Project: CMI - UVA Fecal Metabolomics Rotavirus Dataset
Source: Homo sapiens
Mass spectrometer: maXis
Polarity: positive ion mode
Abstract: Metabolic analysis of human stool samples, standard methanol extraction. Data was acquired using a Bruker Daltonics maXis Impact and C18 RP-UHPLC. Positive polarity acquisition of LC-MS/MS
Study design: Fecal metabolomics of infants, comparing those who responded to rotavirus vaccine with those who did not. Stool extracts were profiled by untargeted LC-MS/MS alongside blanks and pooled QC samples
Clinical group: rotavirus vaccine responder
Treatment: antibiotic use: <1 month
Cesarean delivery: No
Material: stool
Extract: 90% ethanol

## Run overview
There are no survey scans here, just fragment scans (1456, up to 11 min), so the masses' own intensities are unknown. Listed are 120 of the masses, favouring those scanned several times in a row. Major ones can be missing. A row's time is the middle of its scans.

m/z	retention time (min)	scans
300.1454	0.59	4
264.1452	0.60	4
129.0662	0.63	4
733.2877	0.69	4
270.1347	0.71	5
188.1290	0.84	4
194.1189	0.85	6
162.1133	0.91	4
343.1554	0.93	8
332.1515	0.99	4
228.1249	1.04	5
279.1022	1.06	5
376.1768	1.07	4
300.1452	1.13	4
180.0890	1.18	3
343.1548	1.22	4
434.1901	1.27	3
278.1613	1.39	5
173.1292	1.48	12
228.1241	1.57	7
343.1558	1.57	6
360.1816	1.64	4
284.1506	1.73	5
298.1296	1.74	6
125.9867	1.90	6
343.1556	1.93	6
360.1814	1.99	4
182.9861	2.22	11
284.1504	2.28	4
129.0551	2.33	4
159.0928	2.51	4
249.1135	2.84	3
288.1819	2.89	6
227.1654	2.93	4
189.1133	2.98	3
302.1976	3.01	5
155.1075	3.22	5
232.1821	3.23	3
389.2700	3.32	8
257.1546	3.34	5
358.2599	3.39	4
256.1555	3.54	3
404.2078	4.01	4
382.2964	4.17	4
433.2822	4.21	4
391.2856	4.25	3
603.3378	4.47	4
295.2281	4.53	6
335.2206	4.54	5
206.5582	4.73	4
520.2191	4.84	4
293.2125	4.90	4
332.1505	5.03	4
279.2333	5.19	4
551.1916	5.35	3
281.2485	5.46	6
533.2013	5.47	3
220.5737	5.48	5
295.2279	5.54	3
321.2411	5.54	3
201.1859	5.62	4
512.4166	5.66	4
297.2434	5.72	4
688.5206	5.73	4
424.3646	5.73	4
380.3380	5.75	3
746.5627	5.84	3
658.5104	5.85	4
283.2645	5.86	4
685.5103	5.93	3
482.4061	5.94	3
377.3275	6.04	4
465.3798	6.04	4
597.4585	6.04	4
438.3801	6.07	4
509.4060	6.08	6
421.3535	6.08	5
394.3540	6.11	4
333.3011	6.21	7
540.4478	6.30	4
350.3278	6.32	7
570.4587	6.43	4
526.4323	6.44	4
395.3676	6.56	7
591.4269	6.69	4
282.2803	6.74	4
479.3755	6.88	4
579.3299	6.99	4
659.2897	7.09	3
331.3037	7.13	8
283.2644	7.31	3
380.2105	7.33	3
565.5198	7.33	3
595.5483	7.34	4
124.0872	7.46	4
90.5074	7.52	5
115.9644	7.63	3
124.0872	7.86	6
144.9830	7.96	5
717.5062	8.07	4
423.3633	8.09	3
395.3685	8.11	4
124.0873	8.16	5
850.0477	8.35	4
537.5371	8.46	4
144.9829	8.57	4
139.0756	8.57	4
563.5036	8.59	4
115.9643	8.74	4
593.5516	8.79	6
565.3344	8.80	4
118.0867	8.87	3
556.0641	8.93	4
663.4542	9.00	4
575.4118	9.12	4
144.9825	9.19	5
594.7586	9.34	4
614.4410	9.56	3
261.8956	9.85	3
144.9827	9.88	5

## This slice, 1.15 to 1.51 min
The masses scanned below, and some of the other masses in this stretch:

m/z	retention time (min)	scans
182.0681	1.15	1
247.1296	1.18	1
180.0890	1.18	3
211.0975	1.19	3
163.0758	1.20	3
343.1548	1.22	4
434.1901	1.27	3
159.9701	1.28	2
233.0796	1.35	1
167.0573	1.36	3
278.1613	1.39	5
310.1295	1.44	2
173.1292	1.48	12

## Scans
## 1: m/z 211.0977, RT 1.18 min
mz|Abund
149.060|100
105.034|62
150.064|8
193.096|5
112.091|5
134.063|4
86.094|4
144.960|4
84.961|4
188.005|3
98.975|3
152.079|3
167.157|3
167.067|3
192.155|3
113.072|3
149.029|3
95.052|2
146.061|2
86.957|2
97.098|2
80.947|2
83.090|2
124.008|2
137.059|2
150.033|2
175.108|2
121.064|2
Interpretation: Likely 2-(2-Hydroxyethoxy)ethyl benzoate, O=C(OCCOCCO)c1ccccc1 (C11H14O4, [M+H]+). Estimated probability 0.77. Class: Benzene and substituted derivatives. This scan alone may not settle the call.
Candidates for C11H14O4 [M+H]+, with the chance of each: 2-(2-Hydroxyethoxy)ethyl benzoate, O=C(OCCOCCO)c1ccccc1: 0.77 | something else: 0.23
Assigned peaks: 149.060 C9H9O2+ loss of C2H6O2 | 105.034 C7H5O+ benzoyl

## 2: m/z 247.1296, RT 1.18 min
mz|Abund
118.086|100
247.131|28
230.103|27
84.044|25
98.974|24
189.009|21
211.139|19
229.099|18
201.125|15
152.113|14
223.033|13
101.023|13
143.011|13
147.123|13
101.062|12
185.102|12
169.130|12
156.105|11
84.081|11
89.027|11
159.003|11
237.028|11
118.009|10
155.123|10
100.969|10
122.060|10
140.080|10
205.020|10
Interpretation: Likely formula C10H18N2O5 ([M+H]+, ion C10H19N2O5+).

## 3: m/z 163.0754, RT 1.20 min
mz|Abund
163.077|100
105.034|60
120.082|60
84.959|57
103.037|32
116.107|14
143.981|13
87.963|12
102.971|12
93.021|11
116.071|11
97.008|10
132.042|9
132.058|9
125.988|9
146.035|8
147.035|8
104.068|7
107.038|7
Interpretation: No formula scored well. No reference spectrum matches.

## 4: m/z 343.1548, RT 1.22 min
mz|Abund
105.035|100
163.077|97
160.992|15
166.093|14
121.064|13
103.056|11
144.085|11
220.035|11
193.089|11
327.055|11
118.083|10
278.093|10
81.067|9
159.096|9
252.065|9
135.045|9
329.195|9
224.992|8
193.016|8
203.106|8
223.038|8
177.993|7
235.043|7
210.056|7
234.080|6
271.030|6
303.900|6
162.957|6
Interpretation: Composition C20H23O5+; not identified further. This scan alone may not settle the call. Some main peaks are unassigned, so the spectrum may be mixed.

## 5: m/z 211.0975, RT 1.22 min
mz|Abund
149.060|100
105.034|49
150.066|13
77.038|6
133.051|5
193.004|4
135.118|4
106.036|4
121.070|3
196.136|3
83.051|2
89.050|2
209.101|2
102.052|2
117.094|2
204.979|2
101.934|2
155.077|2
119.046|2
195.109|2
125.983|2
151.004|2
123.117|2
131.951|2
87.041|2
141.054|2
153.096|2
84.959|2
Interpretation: Likely 2-(2-Hydroxyethoxy)ethyl benzoate, O=C(OCCOCCO)c1ccccc1 (C11H14O4, [M+H]+). This scan alone may not settle the call. Estimated probability 0.77.
Candidates for C11H14O4 [M+H]+, with the chance of each: 2-(2-Hydroxyethoxy)ethyl benzoate, O=C(OCCOCCO)c1ccccc1: 0.77 | something else: 0.23
Assigned peaks: 149.060 C9H9O2+ loss of C2H6O2 | 105.034 C7H5O+ benzoyl | 77.038 C6H5+ phenyl

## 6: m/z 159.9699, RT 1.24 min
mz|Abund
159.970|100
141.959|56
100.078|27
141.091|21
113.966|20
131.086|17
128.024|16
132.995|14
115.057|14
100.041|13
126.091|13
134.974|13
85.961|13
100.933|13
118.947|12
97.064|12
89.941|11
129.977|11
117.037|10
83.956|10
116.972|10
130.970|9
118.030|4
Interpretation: Ion formula probably C4H2NO4S+. This scan alone may not settle the call. Some main peaks are unassigned, so the spectrum may be mixed.

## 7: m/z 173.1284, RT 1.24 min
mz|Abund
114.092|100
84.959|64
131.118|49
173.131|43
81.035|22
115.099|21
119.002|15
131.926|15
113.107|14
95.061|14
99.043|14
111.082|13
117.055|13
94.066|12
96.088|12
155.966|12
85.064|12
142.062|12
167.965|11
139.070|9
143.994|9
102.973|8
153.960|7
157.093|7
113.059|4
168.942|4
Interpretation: Ion formula probably C8H17N2O2+. Estimated probability 0.65.
Assigned peaks: 173.131 precursor | 131.118 C6H15N2O+ loss of C2H2O | 114.092 C6H12NO+ loss of C2H5NO | 113.107 C6H13N2+ loss of C2H4O2 | 111.082 C7H11O+ loss of CH6N2O | 95.061 C5H7N2+ | 94.066 C6H8N+ | 85.064 C5H9O+ loss of C3H8N2O

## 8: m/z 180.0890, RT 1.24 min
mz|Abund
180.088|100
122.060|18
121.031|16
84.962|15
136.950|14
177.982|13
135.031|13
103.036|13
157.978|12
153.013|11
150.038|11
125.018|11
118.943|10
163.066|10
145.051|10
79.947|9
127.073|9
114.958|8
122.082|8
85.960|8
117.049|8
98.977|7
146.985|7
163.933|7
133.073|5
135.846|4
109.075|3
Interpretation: Ion formula probably C7H10N5O+.

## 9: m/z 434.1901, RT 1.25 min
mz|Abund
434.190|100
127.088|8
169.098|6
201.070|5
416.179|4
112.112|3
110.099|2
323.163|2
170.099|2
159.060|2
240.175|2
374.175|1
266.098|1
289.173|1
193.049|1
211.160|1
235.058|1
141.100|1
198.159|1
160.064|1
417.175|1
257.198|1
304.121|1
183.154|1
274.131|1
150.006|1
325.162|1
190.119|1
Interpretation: Ion formula probably C17H32N5O4S2+. Estimated probability 0.53.
Assigned peaks: 434.190 precursor | 416.179 C17H30N5O3S2+ loss of H2O | 325.162 C13H29N2O3S2+ | 304.121 C11H20N4O4S+• | 274.131 C13H24NOS2+ | 257.198 C12H25N4O2+ | 190.119 C7H16N3O3+ | 169.098 C8H13N2O2+ | 160.064 C9H8N2O+• | 112.112 C7H14N+

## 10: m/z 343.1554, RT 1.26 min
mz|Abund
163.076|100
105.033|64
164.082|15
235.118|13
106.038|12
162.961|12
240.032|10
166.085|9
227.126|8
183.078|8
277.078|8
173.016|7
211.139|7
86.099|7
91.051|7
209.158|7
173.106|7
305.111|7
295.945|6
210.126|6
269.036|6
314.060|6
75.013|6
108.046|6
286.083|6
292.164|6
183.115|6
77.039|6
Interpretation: [M+H]+ of C20H22O5; probably Di(propylene glycol) dibenzoate, CC(COCC(C)OC(=O)c1ccccc1)OC(=O)c1ccccc1 or a near isomer. Estimated probability 0.75.
Candidates for C20H22O5 [M+H]+, with the chance of each: Di(propylene glycol) dibenzoate, CC(COCC(C)OC(=O)c1ccccc1)OC(=O)c1ccccc1: 0.43 | 2-(2-benzoyloxypropoxy)propyl benzoate, CC(COC(=O)c1ccccc1)OCC(C)OC(=O)c1ccccc1: 0.21 | 3-(3-benzoyloxypropoxy)propyl benzoate, O=C(OCCCOCCCOC(=O)c1ccccc1)c1ccccc1: 0.10 | 3-(2-benzoyloxypropoxy)propyl benzoate, CC(COCCCOC(=O)c1ccccc1)OC(=O)c1ccccc1: 0.03 | something else: 0.23
Assigned peaks: 163.076 C10H11O2+ | 105.033 C7H5O+ | 77.039 C6H5+

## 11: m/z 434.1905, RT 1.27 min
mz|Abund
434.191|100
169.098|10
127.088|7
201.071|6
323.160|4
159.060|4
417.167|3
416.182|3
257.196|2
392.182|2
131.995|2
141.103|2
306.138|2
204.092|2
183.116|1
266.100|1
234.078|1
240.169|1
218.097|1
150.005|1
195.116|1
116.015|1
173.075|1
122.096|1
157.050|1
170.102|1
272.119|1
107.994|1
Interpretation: Fragments with one fitting formula: 127.088 C6H11N2O+. No formula scored well. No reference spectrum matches.

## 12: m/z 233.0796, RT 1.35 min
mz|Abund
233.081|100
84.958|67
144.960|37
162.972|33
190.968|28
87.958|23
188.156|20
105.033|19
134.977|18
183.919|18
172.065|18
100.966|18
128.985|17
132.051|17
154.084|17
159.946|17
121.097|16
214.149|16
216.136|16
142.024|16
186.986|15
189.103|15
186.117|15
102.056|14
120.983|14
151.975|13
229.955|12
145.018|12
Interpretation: Fragments with one fitting formula: 121.097 C4H13N2O2+, 102.056 C4H8NO2+. No formula scored well. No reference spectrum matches.

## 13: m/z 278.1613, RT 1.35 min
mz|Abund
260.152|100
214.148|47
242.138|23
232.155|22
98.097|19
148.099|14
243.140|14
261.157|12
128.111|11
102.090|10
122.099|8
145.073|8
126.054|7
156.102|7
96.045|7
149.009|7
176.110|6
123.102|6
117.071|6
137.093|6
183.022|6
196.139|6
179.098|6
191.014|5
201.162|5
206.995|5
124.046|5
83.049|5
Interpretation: Ion formula probably C12H24NO6+. This scan alone may not settle the call.

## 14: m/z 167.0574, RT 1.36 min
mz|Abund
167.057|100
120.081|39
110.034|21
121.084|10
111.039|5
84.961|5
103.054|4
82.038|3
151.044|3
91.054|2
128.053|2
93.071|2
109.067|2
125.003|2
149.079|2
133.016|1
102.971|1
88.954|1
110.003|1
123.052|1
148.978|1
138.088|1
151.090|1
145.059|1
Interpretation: Composition C6H7N4O2+; not identified further. This scan alone may not settle the call.

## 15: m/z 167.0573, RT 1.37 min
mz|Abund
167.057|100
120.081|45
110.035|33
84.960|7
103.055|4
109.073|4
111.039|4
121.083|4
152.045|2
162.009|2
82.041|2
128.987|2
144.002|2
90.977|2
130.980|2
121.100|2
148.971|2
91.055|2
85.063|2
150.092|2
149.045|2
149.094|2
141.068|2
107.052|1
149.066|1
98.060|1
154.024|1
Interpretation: Composition C6H7N4O2+; not identified further.

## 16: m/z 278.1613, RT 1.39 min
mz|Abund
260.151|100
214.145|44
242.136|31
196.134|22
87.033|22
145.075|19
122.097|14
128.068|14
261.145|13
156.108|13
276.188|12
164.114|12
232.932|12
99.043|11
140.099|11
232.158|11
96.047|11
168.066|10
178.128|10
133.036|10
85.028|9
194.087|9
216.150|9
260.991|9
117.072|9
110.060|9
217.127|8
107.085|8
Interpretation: Ion formula probably C12H24NO6+. Estimated probability 0.85.
Assigned peaks: 260.151 C12H22NO5+ loss of H2O | 214.145 C11H20NO3+ loss of CH2O2 + H2O | 196.134 C11H18NO2+ | 122.097 C8H12N+ | 110.060 C6H8NO+ | 107.085 C8H11+ | 99.043 C5H7O2+

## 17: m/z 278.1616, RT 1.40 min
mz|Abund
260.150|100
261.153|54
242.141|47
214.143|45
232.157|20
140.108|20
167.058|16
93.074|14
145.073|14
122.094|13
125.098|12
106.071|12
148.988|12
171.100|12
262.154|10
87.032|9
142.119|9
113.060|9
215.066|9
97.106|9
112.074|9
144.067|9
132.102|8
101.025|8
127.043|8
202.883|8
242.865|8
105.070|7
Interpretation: Likely formula C12H23NO6 ([M+H]+, ion C12H24NO6+). This scan alone may not settle the call. Estimated probability 0.92.
Assigned peaks: 260.150 C12H22NO5+ loss of H2O | 242.141 C12H20NO4+ loss of 2 H2O | 214.143 C11H20NO3+ loss of CH2O2 + H2O | 144.067 C6H10NO3+ | 140.108 C8H14NO+ | 132.102 C6H14NO2+ | 125.098 C8H13O+ | 113.060 C6H9O2+ | 105.070 C8H9+

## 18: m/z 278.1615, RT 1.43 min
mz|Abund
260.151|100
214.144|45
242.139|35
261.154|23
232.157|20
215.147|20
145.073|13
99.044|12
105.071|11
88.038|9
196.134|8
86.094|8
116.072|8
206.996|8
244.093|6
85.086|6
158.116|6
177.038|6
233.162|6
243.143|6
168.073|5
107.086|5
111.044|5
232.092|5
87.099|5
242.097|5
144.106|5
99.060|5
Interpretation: Ion formula probably C12H24NO6+. This scan alone may not settle the call. Estimated probability 0.78.
Candidates for C12H23NO6 [M+H]+, with the chance of each: O=C(O)CCCCCN1CC(O)C(O)C(O)C1CO: 0.10 | something else: 0.90
Assigned peaks: 260.151 C12H22NO5+ loss of H2O | 242.139 C12H20NO4+ loss of 2 H2O | 214.144 C11H20NO3+ loss of CH2O2 + H2O | 196.134 C11H18NO2+ | 111.044 C6H7O2+ | 107.086 C8H11+ | 105.071 C8H9+ | 99.044 C5H7O2+

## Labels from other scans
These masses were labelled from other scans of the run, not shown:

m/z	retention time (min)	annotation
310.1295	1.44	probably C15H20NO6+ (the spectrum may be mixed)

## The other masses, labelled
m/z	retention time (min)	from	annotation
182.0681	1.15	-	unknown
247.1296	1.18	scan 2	probably C10H18N2O5 [M+H]+
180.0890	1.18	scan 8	tentatively C7H10N5O+
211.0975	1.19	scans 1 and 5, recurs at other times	likely 2-(2-Hydroxyethoxy)ethyl benzoate, C11H14O4 [M+H]+, usually a lab contaminant (perhaps background, or a peak's tail)
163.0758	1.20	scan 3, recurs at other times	unknown (perhaps background, or a peak's tail)
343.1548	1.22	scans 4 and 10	likely Di(propylene glycol) dibenzoate or an isomer, C20H22O5 [M+H]+, usually a lab contaminant
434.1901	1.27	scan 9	tentatively C17H32N5O4S2+
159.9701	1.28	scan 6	tentatively C4H2NO4S+ (the spectrum may be mixed)
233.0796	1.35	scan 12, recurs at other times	unknown (perhaps background, or a peak's tail)
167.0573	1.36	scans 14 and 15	probably C6H7N4O2+
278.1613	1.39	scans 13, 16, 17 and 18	probably C12H23NO6 [M+H]+
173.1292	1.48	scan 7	tentatively C8H17N2O2+